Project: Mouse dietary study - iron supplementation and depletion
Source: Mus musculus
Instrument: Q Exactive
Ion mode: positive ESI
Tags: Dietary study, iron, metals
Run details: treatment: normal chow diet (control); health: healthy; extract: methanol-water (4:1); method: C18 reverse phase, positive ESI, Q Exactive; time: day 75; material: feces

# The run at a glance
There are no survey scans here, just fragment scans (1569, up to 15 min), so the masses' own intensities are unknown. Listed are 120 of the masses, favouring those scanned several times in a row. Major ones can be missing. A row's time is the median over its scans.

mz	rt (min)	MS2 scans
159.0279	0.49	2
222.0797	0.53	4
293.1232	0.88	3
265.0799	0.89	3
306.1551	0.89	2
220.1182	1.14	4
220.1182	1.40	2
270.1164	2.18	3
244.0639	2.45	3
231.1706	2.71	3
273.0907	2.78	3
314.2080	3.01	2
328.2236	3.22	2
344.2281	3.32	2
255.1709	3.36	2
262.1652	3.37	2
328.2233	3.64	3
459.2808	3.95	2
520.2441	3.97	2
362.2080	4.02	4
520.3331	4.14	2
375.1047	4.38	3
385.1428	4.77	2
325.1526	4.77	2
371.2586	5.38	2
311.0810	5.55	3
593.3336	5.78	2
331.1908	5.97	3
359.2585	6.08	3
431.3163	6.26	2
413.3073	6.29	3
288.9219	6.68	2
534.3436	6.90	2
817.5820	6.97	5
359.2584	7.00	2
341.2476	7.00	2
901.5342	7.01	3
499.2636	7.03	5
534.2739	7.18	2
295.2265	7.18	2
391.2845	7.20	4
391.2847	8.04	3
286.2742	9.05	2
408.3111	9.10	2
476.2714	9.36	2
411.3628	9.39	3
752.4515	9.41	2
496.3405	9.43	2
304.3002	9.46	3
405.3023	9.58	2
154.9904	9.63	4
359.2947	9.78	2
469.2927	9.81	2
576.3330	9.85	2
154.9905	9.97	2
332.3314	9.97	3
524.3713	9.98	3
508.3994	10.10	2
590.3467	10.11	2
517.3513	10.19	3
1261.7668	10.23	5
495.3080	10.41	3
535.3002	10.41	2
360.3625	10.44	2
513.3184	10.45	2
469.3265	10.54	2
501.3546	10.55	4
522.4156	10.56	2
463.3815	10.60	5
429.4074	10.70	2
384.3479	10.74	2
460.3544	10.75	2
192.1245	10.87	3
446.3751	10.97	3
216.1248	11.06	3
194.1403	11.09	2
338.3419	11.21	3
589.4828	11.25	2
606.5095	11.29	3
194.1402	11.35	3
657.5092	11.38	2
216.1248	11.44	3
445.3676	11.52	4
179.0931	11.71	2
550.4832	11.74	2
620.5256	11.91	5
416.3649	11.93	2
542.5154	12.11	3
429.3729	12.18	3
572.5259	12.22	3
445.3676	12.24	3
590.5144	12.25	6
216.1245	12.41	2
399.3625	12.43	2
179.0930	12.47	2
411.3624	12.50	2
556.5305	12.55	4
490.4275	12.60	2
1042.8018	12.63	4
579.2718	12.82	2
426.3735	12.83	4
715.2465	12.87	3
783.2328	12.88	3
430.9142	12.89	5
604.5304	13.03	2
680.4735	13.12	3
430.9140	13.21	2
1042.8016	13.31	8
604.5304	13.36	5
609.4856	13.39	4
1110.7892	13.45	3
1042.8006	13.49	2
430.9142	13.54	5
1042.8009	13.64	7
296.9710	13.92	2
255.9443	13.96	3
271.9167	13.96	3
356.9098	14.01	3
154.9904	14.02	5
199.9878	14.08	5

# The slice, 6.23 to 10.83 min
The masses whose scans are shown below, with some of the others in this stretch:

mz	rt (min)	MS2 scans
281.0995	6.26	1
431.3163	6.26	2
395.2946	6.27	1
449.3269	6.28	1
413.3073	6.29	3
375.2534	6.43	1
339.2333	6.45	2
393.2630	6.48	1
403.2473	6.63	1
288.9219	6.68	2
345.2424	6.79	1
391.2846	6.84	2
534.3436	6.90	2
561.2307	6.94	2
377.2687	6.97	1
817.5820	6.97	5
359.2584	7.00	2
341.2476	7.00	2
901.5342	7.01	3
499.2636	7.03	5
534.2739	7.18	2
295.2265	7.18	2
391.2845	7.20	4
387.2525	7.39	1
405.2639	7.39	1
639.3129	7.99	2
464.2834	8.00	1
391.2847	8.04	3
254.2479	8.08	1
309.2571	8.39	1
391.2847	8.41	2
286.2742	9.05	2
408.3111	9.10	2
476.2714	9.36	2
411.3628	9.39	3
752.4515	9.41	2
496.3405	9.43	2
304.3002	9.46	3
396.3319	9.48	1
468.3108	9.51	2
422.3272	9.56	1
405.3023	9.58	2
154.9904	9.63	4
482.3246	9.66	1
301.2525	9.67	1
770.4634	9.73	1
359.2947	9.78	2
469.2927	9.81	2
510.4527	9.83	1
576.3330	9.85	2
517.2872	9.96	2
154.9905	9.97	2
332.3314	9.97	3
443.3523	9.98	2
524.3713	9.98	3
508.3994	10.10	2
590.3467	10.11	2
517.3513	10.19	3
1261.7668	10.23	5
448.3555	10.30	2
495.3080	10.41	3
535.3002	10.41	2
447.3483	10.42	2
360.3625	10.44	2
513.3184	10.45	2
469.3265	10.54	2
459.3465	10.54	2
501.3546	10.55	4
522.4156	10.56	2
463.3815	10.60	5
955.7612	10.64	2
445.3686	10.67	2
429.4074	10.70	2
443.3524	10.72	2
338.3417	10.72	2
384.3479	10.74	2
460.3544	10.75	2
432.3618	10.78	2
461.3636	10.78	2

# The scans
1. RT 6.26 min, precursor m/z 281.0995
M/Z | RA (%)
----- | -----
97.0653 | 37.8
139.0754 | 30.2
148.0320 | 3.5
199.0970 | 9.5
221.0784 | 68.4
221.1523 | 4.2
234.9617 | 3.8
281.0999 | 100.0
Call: C12H18NaO6+; most likely C12H18O6 as [M+Na]+. No structure assigned. Estimated probability 0.99. Likely class: Carboxylic acids and derivatives.
Structure candidates for C12H18O6 [M+Na]+, most likely first:
(2,3-diacetyloxycyclohexyl) acetate, CC(=O)OC1CCCC(OC(C)=O)C1OC(C)=O, p=0.13
[(2R,3S)-2,3-diacetyloxyhex-5-enyl] acetate, C=CCC(OC(C)=O)C(COC(C)=O)OC(C)=O, p=0.10
(3,4-diacetyloxycyclohexyl) acetate, CC(=O)OC1CCC(OC(C)=O)C(OC(C)=O)C1, p=0.06
[(2S,4S)-2,4-diacetyloxyhex-5-enyl] acetate, C=CC(CC(COC(C)=O)OC(C)=O)OC(C)=O, p=0.03
something else, p=0.68
Peaks:
m/z 281.0999 C12H18NaO6+ (precursor)
m/z 221.0784 C10H14NaO4+ (loss of C2H4O2)
m/z 199.0970 C10H15O4+ (loss of C2H3NaO2)
m/z 139.0754 C8H11O2+
m/z 97.0653 C6H9O+

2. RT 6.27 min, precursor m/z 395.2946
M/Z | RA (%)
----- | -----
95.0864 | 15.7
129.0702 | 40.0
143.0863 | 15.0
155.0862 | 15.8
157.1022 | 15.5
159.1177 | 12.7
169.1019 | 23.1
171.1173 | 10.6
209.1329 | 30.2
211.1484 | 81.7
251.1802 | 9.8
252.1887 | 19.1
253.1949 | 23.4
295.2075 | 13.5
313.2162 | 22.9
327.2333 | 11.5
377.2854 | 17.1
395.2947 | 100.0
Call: Composition C27H39O2+; not identified further. Estimated probability 0.99. Likely class: Steroids and steroid derivatives.
Peaks:
m/z 395.2947 C27H39O2+ (precursor)
m/z 377.2854 C27H37O+ (loss of H2O)
m/z 327.2333 C22H31O2+ (loss of C5H8)
m/z 313.2162 C21H29O2+ (loss of C6H10)
m/z 295.2075 C21H27O+
m/z 253.1949 C19H25+
m/z 252.1887 C19H24+•
m/z 251.1802 C19H23+
m/z 211.1484 C16H19+
m/z 209.1329 C16H17+
m/z 171.1173 C13H15+
m/z 169.1019 C13H13+
m/z 159.1177 C12H15+
m/z 157.1022 C12H13+
m/z 155.0862 C12H11+
m/z 143.0863 C11H11+
m/z 129.0702 C10H9+
m/z 95.0864 C7H11+

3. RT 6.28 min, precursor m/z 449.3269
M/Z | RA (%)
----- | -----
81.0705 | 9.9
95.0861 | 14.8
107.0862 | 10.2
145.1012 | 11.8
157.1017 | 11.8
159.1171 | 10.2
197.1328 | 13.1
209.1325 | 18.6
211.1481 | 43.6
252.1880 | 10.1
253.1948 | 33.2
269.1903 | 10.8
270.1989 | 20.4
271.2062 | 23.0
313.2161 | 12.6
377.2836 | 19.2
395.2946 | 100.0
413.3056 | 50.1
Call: Composition C27H45O5+; not identified further. Estimated probability 1.00. Likely class: Steroids and steroid derivatives.
Structure candidates, most likely first:
CC(CCCC(C)C1C(O)CC2C3C(O)CC4CC(O)CCC4(C)C3CC(O)C21C)C(=O)O as [M+H-H2O]+, p=0.15
7beta,12alpha-Dihydroxy-3-oxo-5beta-cholestan-26-oic acid, CC(CCCC(C)C1CCC2C3C(O)CC4CC(=O)CCC4(C)C3CC(O)C12C)C(=O)O as [M+H]+, p=0.07
something else, p=0.78
Peaks:
m/z 413.3056 C27H41O3+ (loss of 2 H2O)
m/z 395.2946 C27H39O2+ (loss of 3 H2O)
m/z 377.2836 C27H37O+
m/z 271.2062 C19H27O+
m/z 270.1989 C19H26O+•
m/z 211.1481 C16H19+
m/z 209.1325 C16H17+
m/z 197.1328 C15H17+
m/z 159.1171 C12H15+
m/z 157.1017 C12H13+
m/z 145.1012 C11H13+
m/z 107.0862 C8H11+
m/z 95.0861 C7H11+
m/z 81.0705 C6H9+

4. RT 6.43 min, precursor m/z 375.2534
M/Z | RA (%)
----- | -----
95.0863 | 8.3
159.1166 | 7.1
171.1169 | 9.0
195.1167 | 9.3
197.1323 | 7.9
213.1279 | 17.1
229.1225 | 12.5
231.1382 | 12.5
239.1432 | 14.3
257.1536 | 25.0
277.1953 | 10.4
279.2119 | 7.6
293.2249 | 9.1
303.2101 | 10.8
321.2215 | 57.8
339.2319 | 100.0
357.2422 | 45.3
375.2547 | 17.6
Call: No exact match. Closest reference: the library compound, CC(C=CC(=O)O)C1CCC2C3C(O)C(O)C4CC(O)CCC4(C)C3CCC12C ([M+H-H2O]+ 389.2686), shifted by -14.0157 (-CH2). (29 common, 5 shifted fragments) That gives C23H35O4+. The scaffold is a hypothesis.
Peaks:
m/z 375.2547 C23H35O4+ (precursor)
m/z 357.2422 C23H33O3+ (loss of H2O)
m/z 339.2319 C23H31O2+ (loss of 2 H2O)
m/z 321.2215 C23H29O+ (loss of 3 H2O)
m/z 279.2119 C21H27+
m/z 277.1953 C21H25+
m/z 257.1536 C17H21O2+
m/z 231.1382 C15H19O2+
m/z 229.1225 C15H17O2+
m/z 213.1279 C15H17O+
m/z 197.1323 C15H17+
m/z 195.1167 C15H15+
m/z 171.1169 C13H15+
m/z 159.1166 C12H15+

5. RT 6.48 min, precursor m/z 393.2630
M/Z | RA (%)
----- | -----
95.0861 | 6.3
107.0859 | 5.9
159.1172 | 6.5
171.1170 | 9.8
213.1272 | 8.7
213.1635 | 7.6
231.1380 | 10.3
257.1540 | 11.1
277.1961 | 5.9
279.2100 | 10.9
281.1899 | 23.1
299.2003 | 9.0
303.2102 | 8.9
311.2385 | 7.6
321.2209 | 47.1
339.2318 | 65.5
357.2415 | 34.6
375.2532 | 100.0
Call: Composition C23H37O5+; not identified further. Estimated probability 0.99. Likely class: Steroids and steroid derivatives.
Peaks:
m/z 375.2532 C23H35O4+ (loss of H2O)
m/z 339.2318 C23H31O2+ (loss of 3 H2O)
m/z 321.2209 C23H29O+
m/z 311.2385 C22H31O+
m/z 303.2102 C23H27+
m/z 299.2003 C20H27O2+
m/z 281.1899 C20H25O+
m/z 277.1961 C21H25+
m/z 231.1380 C15H19O2+
m/z 213.1635 C16H21+
m/z 213.1272 C15H17O+
m/z 171.1170 C13H15+
m/z 159.1172 C12H15+
m/z 107.0859 C8H11+
m/z 95.0861 C7H11+

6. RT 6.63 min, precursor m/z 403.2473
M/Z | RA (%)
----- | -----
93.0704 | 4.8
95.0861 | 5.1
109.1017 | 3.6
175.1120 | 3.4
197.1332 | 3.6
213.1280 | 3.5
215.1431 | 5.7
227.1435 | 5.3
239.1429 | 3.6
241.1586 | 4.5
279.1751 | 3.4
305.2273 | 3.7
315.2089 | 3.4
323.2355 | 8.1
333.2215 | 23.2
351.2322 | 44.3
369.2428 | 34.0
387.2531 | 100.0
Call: Composition C24H35O5+; not identified further.

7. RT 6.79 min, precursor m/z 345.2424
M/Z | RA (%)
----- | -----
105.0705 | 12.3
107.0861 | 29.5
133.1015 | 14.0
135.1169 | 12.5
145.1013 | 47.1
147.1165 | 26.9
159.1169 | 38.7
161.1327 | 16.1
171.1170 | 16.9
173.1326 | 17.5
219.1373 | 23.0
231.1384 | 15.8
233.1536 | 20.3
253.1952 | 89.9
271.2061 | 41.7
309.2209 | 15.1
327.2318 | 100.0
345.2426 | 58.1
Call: Composition C22H33O3+; not identified further. Estimated probability 1.00.
Peaks:
m/z 345.2426 C22H33O3+ (precursor)
m/z 327.2318 C22H31O2+ (loss of H2O)
m/z 309.2209 C22H29O+ (loss of 2 H2O)
m/z 271.2061 C19H27O+ (loss of C3H6O2)
m/z 253.1952 C19H25+ (loss of C3H8O3)
m/z 233.1536 C15H21O2+
m/z 231.1384 C15H19O2+
m/z 173.1326 C13H17+
m/z 171.1170 C13H15+
m/z 161.1327 C12H17+
m/z 159.1169 C12H15+
m/z 147.1165 C11H15+
m/z 145.1013 C11H13+
m/z 135.1169 C10H15+
m/z 133.1015 C10H13+
m/z 107.0861 C8H11+
m/z 105.0705 C8H9+

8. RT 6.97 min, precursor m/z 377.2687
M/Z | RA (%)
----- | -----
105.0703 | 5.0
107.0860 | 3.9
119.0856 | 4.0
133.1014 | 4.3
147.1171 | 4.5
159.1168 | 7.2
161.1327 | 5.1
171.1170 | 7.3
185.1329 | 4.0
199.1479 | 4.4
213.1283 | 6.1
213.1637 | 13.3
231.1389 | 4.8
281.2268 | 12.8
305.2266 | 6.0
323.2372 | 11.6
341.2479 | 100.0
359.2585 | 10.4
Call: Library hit: CC(CC(=O)O)C1CCC2C3C(O)CC4CC(O)CCC4(C)C3CC(O)C12C; C23H38O5; [M+H-H2O]+.
Peaks:
m/z 359.2585 C23H35O3+ (loss of H2O)
m/z 341.2479 C23H33O2+ (loss of 2 H2O)
m/z 323.2372 C23H31O+ (loss of 3 H2O)
m/z 305.2266 C23H29+
m/z 281.2268 C21H29+
m/z 231.1389 C15H19O2+
m/z 213.1637 C16H21+
m/z 199.1479 C15H19+
m/z 185.1329 C14H17+
m/z 171.1170 C13H15+
m/z 161.1327 C12H17+
m/z 159.1168 C12H15+
m/z 147.1171 C11H15+
m/z 133.1014 C10H13+
m/z 119.0856 C9H11+
m/z 107.0860 C8H11+
m/z 105.0703 C8H9+

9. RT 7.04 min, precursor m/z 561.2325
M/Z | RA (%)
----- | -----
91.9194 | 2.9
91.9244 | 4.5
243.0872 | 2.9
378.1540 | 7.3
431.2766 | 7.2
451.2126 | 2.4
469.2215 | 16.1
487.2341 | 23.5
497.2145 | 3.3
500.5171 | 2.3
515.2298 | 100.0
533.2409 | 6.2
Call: Formula C29H36O11 ([M+H]+), rings plus double bonds: 12. No structure assigned.
Peaks:
m/z 533.2409 C28H37O10+ (loss of CO)
m/z 515.2298 C28H35O9+ (loss of CH2O2)
m/z 487.2341 C27H35O8+ (loss of C2H2O3)
m/z 469.2215 C27H33O7+ (loss of C2H4O4)

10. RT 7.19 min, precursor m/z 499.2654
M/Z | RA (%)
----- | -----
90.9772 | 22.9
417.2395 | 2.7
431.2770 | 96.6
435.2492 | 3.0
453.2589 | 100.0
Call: Formula only (level 4): C24H38N2O9, [M+H]+.
Peaks:
m/z 453.2589 C23H37N2O7+ (loss of CH2O2)

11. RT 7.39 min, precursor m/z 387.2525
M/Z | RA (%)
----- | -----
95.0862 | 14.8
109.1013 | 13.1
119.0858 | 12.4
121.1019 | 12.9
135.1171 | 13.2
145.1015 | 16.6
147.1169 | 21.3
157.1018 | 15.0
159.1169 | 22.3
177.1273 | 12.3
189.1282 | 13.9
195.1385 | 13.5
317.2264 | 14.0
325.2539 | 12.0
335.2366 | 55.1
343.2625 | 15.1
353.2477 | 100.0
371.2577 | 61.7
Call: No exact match. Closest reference: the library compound, CC(CCC(=O)O)C1CCC2C3C(=O)CC4CC(=O)CCC4(C)C3CCC12C ([M+H]+ 389.2686), shifted by -2.0157 (-H2). (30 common, 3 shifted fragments) That gives C24H34O4 ([M+H]+). Likely change: two fewer hydrogens (one more ring or double bond). The formula is firmer than the structure.
Peaks:
m/z 189.1282 C13H17O+
m/z 177.1273 C12H17O+
m/z 159.1169 C12H15+
m/z 157.1018 C12H13+
m/z 147.1169 C11H15+
m/z 145.1015 C11H13+
m/z 135.1171 C10H15+
m/z 121.1019 C9H13+
m/z 119.0858 C9H11+
m/z 109.1013 C8H13+
m/z 95.0862 C7H11+

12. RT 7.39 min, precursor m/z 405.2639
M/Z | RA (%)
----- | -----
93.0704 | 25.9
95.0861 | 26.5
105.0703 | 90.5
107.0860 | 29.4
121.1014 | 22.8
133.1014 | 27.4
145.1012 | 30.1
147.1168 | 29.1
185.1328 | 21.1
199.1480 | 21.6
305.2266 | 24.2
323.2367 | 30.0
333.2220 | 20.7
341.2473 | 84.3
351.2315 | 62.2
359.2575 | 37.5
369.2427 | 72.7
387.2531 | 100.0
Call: Level 3: related to the [M+H-H2O]+ ion of cholic acid, CC(CCC(=O)O)C1CCC2C3C(O)CC4CC(O)CCC4(C)C3CC(O)C12C, with +O -H2 (+13.9793 Da). 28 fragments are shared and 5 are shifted. Ion formula C24H37O5+. Treat the relationship as a lead only.
Peaks:
m/z 387.2531 C24H35O4+ (loss of H2O)
m/z 369.2427 C24H33O3+ (loss of 2 H2O)
m/z 351.2315 C24H31O2+ (loss of 3 H2O)
m/z 323.2367 C23H31O+
m/z 199.1480 C15H19+
m/z 185.1328 C14H17+
m/z 147.1168 C11H15+
m/z 145.1012 C11H13+
m/z 133.1014 C10H13+
m/z 121.1014 C9H13+
m/z 107.0860 C8H11+
m/z 105.0703 C8H9+
m/z 95.0861 C7H11+
m/z 93.0704 C7H9+

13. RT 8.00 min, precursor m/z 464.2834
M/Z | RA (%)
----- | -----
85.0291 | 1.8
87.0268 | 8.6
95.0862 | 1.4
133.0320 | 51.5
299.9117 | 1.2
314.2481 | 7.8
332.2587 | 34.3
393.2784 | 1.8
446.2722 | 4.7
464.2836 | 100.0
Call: Ion formula probably C26H42NO4S+. Estimated probability 0.75.
Peaks:
m/z 464.2836 C26H42NO4S+ (precursor)
m/z 446.2722 C26H40NO3S+ (loss of H2O)
m/z 332.2587 C21H34NO2+
m/z 314.2481 C21H32NO+
m/z 133.0320 C5H9O2S+
m/z 87.0268 C4H7S+

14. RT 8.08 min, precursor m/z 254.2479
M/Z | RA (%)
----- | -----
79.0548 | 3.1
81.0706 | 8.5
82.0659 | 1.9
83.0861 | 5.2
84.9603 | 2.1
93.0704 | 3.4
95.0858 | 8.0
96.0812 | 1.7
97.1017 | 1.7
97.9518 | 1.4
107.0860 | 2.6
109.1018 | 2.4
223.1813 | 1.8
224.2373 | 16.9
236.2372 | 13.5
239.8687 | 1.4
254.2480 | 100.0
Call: Composition C16H32NO+; not identified further. Estimated probability 0.99.
Peaks:
m/z 254.2480 C16H32NO+ (precursor)
m/z 236.2372 C16H30N+ (loss of H2O)
m/z 224.2373 C15H30N+ (loss of CH2O)
m/z 109.1018 C8H13+
m/z 107.0860 C8H11+
m/z 97.1017 C7H13+
m/z 96.0812 C6H10N+
m/z 95.0858 C7H11+
m/z 93.0704 C7H9+
m/z 83.0861 C6H11+
m/z 82.0659 C5H8N+
m/z 81.0706 C6H9+
m/z 79.0548 C6H7+

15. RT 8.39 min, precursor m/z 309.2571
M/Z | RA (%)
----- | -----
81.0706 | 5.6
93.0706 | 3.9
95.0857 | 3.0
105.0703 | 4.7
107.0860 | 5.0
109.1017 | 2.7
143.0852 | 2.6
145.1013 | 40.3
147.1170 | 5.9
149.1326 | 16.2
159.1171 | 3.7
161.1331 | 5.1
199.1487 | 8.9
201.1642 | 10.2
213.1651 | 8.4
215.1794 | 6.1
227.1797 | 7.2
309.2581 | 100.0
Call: Composition C23H33+; not identified further. Possibly formed in the source. Estimated probability 0.95.
Peaks:
m/z 309.2581 C23H33+ (precursor)
m/z 227.1797 C17H23+ (loss of C6H10)
m/z 215.1794 C16H23+ (loss of C7H10)
m/z 213.1651 C16H21+ (loss of C7H12)
m/z 201.1642 C15H21+
m/z 199.1487 C15H19+
m/z 161.1331 C12H17+
m/z 159.1171 C12H15+
m/z 149.1326 C11H17+
m/z 147.1170 C11H15+
m/z 145.1013 C11H13+
m/z 143.0852 C11H11+
m/z 109.1017 C8H13+
m/z 107.0860 C8H11+
m/z 105.0703 C8H9+
m/z 95.0857 C7H11+
m/z 93.0706 C7H9+
m/z 81.0706 C6H9+

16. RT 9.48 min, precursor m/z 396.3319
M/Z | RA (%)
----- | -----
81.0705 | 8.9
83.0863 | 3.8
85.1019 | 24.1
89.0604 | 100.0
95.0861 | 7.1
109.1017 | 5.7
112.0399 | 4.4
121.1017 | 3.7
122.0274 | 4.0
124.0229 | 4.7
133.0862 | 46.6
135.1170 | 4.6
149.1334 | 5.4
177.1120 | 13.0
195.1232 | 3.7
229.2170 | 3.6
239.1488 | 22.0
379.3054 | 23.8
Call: C20H46NO6+; most likely C20H42O6 as [M+NH4]+. No structure assigned. Estimated probability 0.94. Likely class: Organooxygen compounds.
Structure candidates for C20H42O6 [M+NH4]+, most likely first:
2-[2-[2-[2-(2-decoxyethoxy)ethoxy]ethoxy]ethoxy]ethanol, CCCCCCCCCCOCCOCCOCCOCCOCCO, p=0.52
CCCCC(C)CCCCOCCOCCOCCOCCOCCO, p=0.06
CCCCCCC(C)CCOCCOCCOCCOCCOCCO, p=0.05
CC(C)CCCCCCCOCCOCCOCCOCCOCCO, p=0.04
CCCCCC(C)CCCOCCOCCOCCOCCOCCO, p=0.04
something else, p=0.29
Peaks:
m/z 379.3054 C20H43O6+ (loss of NH3)
m/z 239.1488 C10H23O6+
m/z 177.1120 C8H17O4+
m/z 149.1334 C11H17+
m/z 135.1170 C10H15+
m/z 133.0862 C6H13O3+
m/z 109.1017 C8H13+
m/z 95.0861 C7H11+
m/z 89.0604 C4H9O2+
m/z 85.1019 C6H13+
m/z 81.0705 C6H9+

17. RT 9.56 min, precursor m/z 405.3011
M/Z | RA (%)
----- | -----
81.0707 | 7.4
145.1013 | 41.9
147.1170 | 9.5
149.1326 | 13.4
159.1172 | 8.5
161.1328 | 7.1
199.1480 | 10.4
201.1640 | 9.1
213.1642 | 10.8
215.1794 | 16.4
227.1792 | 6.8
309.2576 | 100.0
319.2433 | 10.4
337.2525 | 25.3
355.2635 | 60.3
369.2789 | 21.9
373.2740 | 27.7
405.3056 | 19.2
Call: Level 2: methyl (3alpha)-3-hydroxy-12-oxocholan-24-oate | C25H40O4 | [M+H]+ | COC(=O)CCC(C)C1CCC2C3CCC4CC(O)CCC4(C)C3CC(=O)C12C A positional isomer or stereoisomer could give the same spectrum. Class: Lipids and lipid-like molecules / Steroids and steroid derivatives.
Peaks:
m/z 405.3056 C25H41O4+ (precursor)
m/z 373.2740 C24H37O3+ (loss of CH4O)
m/z 369.2789 C25H37O2+ (loss of 2 H2O)
m/z 355.2635 C24H35O2+
m/z 337.2525 C24H33O+
m/z 319.2433 C24H31+
m/z 309.2576 C23H33+
m/z 227.1792 C17H23+
m/z 215.1794 C16H23+
m/z 213.1642 C16H21+
m/z 201.1640 C15H21+
m/z 199.1480 C15H19+
m/z 161.1328 C12H17+
m/z 159.1172 C12H15+
m/z 149.1326 C11H17+
m/z 147.1170 C11H15+
m/z 145.1013 C11H13+
m/z 81.0707 C6H9+

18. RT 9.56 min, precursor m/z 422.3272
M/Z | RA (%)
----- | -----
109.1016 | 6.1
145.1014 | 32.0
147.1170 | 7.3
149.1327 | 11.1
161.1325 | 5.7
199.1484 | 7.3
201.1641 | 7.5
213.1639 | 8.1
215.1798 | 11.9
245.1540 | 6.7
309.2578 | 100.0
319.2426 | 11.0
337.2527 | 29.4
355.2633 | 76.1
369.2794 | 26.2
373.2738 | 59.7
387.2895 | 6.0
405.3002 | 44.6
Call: Appears at about the same time as scan 17, and the two masses fit one molecule, C25H40O4, as [M+H]+ there and [M+NH4]+ here. The ion is then C25H44NO4+.
Peaks:
m/z 405.3002 C25H41O4+ (loss of NH3)
m/z 387.2895 C25H39O3+ (loss of H2O + NH3)
m/z 373.2738 C24H37O3+
m/z 369.2794 C25H37O2+ (loss of 2 H2O + NH3)
m/z 355.2633 C24H35O2+
m/z 337.2527 C24H33O+
m/z 319.2426 C24H31+
m/z 309.2578 C23H33+
m/z 215.1798 C16H23+
m/z 213.1639 C16H21+
m/z 201.1641 C15H21+
m/z 199.1484 C15H19+
m/z 161.1325 C12H17+
m/z 149.1327 C11H17+
m/z 147.1170 C11H15+
m/z 145.1014 C11H13+
m/z 109.1016 C8H13+

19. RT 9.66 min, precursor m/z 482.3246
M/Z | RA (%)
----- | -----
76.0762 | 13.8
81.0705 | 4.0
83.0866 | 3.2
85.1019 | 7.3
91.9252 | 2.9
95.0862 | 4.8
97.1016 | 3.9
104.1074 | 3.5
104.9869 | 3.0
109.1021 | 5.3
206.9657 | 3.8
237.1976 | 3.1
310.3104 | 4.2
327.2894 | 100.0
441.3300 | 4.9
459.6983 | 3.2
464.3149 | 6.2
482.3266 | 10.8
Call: C23H49NO7P+; most likely C23H48NO7P as [M+H]+. No structure assigned. Estimated probability 0.97. Likely class: Glycerophospholipids.
Structure candidates for C23H48NO7P [M+H]+, most likely first:
CCCCCCCCCCCCCCCCC(=O)OCC(O)COP(=O)(O)OCCNC (in silico), p=0.17
something else, p=0.83
Peaks:
m/z 482.3266 C23H49NO7P+ (precursor)
m/z 464.3149 C23H47NO6P+ (loss of H2O)
m/z 327.2894 C20H39O3+
m/z 310.3104 C20H40NO+
m/z 109.1021 C8H13+
m/z 95.0862 C7H11+
m/z 85.1019 C6H13+
m/z 81.0705 C6H9+
m/z 76.0762 C3H10NO+

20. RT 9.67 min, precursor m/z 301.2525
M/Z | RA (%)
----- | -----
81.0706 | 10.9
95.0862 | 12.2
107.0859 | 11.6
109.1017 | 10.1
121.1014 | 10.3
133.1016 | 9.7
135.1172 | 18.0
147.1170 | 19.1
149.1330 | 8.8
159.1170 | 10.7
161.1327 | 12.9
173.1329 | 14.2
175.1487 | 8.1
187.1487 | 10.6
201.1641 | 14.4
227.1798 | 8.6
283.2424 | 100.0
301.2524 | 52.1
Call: Composition C21H33O+; not identified further. Estimated probability 1.00. Likely class: Steroids and steroid derivatives.
Peaks:
m/z 301.2524 C21H33O+ (precursor)
m/z 283.2424 C21H31+ (loss of H2O)
m/z 227.1798 C17H23+ (loss of C4H10O)
m/z 201.1641 C15H21+
m/z 187.1487 C14H19+
m/z 175.1487 C13H19+
m/z 173.1329 C13H17+
m/z 161.1327 C12H17+
m/z 159.1170 C12H15+
m/z 149.1330 C11H17+
m/z 147.1170 C11H15+
m/z 135.1172 C10H15+
m/z 133.1016 C10H13+
m/z 121.1014 C9H13+
m/z 109.1017 C8H13+
m/z 107.0859 C8H11+
m/z 95.0862 C7H11+
m/z 81.0706 C6H9+

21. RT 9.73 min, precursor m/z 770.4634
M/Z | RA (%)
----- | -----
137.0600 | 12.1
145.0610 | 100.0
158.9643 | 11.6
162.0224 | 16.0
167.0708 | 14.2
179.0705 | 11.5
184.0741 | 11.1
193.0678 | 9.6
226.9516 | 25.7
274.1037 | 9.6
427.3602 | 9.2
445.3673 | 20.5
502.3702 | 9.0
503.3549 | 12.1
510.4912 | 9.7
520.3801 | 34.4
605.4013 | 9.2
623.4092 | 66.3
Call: Small ions: 145.0610 C5H9N2O3+.

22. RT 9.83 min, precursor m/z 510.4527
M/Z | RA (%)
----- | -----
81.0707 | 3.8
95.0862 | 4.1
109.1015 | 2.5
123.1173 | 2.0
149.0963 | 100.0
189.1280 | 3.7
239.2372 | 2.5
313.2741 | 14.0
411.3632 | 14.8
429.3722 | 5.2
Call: Level 4: C31H60NO4+.
Peaks:
m/z 429.3722 C29H49O2+
m/z 411.3632 C29H47O+
m/z 313.2741 C19H37O3+
m/z 149.0963 C10H13O+
m/z 95.0862 C7H11+

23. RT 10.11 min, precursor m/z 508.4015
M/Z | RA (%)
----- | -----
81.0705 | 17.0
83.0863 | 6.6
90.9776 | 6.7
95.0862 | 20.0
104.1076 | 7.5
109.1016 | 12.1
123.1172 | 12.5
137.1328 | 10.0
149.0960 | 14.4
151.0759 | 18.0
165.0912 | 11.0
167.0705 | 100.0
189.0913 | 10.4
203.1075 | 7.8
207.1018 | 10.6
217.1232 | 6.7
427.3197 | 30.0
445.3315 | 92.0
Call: Small ions: 137.1328 C10H17+, 123.1172 C9H15+, 109.1016 C8H13+, 104.1076 C5H14NO+, 95.0862 C7H11+, 83.0863 C6H11+, 81.0705 C6H9+.

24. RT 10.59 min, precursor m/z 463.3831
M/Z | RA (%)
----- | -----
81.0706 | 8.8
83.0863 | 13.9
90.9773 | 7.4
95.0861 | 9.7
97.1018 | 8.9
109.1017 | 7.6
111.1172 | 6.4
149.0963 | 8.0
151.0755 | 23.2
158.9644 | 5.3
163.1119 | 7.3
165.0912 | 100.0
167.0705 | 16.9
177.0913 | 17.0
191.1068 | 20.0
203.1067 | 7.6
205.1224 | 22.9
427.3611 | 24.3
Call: Formula candidates: C26H55O4S+ 0.15. Small ions: 111.1172 C8H15+, 109.1017 C8H13+, 97.1018 C7H13+, 95.0861 C7H11+, 83.0863 C6H11+, 81.0706 C6H9+.

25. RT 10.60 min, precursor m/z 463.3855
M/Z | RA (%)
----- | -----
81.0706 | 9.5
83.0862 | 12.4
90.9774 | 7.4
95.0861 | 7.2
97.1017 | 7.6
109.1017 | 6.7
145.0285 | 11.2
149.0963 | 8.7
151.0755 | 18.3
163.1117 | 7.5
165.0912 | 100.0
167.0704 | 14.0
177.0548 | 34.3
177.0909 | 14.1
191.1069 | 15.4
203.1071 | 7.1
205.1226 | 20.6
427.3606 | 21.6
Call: Small ions: 149.0963 C10H13O+, 109.1017 C8H13+, 97.1017 C7H13+, 95.0861 C7H11+, 83.0862 C6H11+, 81.0706 C6H9+.

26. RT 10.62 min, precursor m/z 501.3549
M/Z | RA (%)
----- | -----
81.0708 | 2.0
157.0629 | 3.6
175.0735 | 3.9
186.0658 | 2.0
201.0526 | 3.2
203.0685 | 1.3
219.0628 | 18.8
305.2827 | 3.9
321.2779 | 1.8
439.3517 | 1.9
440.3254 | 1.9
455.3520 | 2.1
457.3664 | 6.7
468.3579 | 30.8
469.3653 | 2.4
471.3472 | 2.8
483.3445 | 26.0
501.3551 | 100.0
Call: C29H50NaO5+; most likely C29H50O5 as [M+Na]+. No structure assigned. Estimated probability 0.83.
Peaks:
m/z 501.3551 C29H50NaO5+ (precursor)
m/z 483.3445 C29H48NaO4+ (loss of H2O)
m/z 471.3472 C28H48NaO4+ (loss of CH2O)
m/z 457.3664 C28H50NaO3+ (loss of CO2)
m/z 455.3520 C28H48NaO3+ (loss of CH2O2)
m/z 321.2779 C19H38NaO2+
m/z 305.2827 C19H38NaO+
m/z 219.0628 C10H12NaO4+
m/z 203.0685 C10H12NaO3+
m/z 201.0526 C10H10NaO3+
m/z 175.0735 C9H12NaO2+
m/z 157.0629 C9H10NaO+
m/z 81.0708 C6H9+

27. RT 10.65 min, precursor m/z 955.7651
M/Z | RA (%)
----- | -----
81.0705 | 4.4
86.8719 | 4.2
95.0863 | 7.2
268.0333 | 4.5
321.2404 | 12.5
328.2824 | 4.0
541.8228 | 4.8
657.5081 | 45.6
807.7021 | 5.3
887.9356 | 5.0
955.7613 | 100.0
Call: Small ions: 95.0863 C7H11+, 81.0705 C6H9+.

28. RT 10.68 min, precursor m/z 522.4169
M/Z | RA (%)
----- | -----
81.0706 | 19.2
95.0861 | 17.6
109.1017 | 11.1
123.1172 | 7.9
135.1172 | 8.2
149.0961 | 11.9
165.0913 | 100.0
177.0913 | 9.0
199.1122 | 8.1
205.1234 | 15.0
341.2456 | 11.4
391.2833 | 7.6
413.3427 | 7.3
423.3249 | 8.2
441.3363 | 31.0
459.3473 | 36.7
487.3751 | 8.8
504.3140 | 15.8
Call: C31H56NO5+; most likely C31H52O5 as [M+NH4]+. No structure assigned. Estimated probability 0.83. Likely class: Prenol lipids. A better scan would help confirm this.
Peaks:
m/z 459.3473 C29H47O4+
m/z 441.3363 C29H45O3+
m/z 413.3427 C28H45O2+
m/z 205.1234 C13H17O2+
m/z 199.1122 C14H15O+
m/z 177.0913 C11H13O2+
m/z 165.0913 C10H13O2+
m/z 149.0961 C10H13O+
m/z 135.1172 C10H15+
m/z 123.1172 C9H15+
m/z 109.1017 C8H13+
m/z 95.0861 C7H11+
m/z 81.0706 C6H9+

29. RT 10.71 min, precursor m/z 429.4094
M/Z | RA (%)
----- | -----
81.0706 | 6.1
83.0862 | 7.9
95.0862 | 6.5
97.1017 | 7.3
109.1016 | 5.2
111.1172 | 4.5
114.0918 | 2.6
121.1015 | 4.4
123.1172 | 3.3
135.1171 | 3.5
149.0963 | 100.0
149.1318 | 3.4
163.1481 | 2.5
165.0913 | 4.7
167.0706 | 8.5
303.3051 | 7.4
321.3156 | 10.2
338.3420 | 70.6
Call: Small ions: 149.0963 C10H13O+, 109.1016 C8H13+, 97.1017 C7H13+, 95.0862 C7H11+, 83.0862 C6H11+, 81.0706 C6H9+.

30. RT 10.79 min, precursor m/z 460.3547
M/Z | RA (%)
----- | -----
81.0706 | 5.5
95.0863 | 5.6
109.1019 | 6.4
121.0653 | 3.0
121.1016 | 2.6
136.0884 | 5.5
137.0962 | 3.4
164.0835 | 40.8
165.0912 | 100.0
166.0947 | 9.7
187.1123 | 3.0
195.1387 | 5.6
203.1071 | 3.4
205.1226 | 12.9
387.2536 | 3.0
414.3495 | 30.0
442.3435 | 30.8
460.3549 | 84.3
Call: Formula candidates: C27H46N3O3+ 0.22. Neutral losses: CH2O2 to 414.3495. Small ions: 109.1019 C8H13+, 95.0863 C7H11+, 81.0706 C6H9+.

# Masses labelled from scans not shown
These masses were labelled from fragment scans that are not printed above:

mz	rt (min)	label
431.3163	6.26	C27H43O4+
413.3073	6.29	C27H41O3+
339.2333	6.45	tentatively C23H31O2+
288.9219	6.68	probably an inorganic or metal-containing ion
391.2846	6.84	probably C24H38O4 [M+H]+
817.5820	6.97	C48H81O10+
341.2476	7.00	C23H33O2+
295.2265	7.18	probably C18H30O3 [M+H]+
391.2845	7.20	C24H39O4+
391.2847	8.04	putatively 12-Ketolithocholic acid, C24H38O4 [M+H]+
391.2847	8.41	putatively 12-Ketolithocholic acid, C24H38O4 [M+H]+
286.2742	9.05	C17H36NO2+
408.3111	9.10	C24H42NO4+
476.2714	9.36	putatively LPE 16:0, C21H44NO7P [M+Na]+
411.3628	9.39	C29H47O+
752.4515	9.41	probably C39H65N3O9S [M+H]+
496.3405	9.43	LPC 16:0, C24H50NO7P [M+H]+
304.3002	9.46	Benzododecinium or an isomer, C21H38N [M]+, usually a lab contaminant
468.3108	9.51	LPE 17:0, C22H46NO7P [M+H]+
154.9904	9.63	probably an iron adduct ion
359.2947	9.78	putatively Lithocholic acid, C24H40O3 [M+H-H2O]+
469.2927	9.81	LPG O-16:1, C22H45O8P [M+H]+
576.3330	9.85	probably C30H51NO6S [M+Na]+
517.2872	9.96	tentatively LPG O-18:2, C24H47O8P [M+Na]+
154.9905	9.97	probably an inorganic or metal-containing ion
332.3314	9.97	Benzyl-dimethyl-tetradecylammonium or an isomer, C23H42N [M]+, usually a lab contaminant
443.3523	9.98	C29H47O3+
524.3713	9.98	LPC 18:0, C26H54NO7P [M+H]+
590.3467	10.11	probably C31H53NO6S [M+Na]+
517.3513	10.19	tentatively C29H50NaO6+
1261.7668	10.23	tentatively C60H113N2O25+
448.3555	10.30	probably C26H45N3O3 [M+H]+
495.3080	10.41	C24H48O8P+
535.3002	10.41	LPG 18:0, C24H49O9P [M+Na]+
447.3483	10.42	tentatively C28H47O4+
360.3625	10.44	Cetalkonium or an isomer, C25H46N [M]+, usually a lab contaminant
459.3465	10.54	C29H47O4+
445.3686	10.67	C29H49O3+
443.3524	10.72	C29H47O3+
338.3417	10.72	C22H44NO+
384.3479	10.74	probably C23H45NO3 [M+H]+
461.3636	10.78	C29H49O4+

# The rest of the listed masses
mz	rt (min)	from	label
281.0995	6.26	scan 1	probably C12H18O6 [M+Na]+
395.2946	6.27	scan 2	C27H39O2+
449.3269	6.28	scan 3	C27H45O5+
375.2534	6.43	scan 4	C23H35O4+
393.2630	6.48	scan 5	C23H37O5+
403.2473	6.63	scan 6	probably C24H35O5+
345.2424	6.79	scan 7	C22H33O3+
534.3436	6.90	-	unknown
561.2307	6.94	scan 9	probably C29H36O11 [M+H]+
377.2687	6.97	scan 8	putatively CC(CC(=O)O)C1CCC2C3C(O)CC4CC(O)CCC4(C)C3CC(O)C12C, C23H38O5 [M+H-H2O]+
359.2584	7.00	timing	probably [M+H-2H2O]+ of the molecule that gives 377.2687 (C23H38O5)
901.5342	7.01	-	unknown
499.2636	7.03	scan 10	probably C24H38N2O9 [M+H]+
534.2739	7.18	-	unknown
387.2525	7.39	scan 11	probably C24H34O4 [M+H]+
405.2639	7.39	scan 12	C24H37O5+
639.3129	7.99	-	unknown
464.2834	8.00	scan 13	tentatively C26H42NO4S+
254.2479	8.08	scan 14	C16H32NO+
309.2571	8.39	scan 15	probably C23H33+
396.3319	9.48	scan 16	probably C20H42O6 [M+NH4]+
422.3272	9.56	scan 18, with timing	probably [M+NH4]+ of the molecule that gives 405.3023 (C25H40O4)
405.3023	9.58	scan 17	putatively methyl (3alpha)-3-hydroxy-12-oxocholan-24-oate, C25H40O4 [M+H]+
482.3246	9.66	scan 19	probably C23H48NO7P [M+H]+
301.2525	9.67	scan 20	C21H33O+
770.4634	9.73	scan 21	unknown
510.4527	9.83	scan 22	C31H60NO4+
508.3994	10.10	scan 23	unknown
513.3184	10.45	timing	probably [M+H]+ of the molecule that gives 535.3002 (LPG 18:0)
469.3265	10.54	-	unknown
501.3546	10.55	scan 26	probably C29H50O5 [M+Na]+
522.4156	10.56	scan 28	probably C31H52O5 [M+NH4]+
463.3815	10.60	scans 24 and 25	unknown
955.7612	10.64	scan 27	unknown
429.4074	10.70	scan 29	unknown
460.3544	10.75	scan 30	unknown
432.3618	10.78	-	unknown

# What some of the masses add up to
- At 6.97 min, 2 masses probably come from one molecule, putatively CC(CC(=O)O)C1CCC2C3C(O)CC4CC(O)CCC4(C)C3CC(O)C12C (C23H38O5): 377.2687 [M+H-H2O]+ and 359.2584 [M+H-2H2O]+.
- At 9.58 min, 2 masses probably come from one molecule, putatively methyl (3alpha)-3-hydroxy-12-oxocholan-24-oate (C25H40O4): 405.3023 [M+H]+ and 422.3272 [M+NH4]+.
- At 10.41 min, 2 masses probably come from one molecule, LPG 18:0 (C24H49O9P): 535.3002 [M+Na]+ and 513.3184 [M+H]+.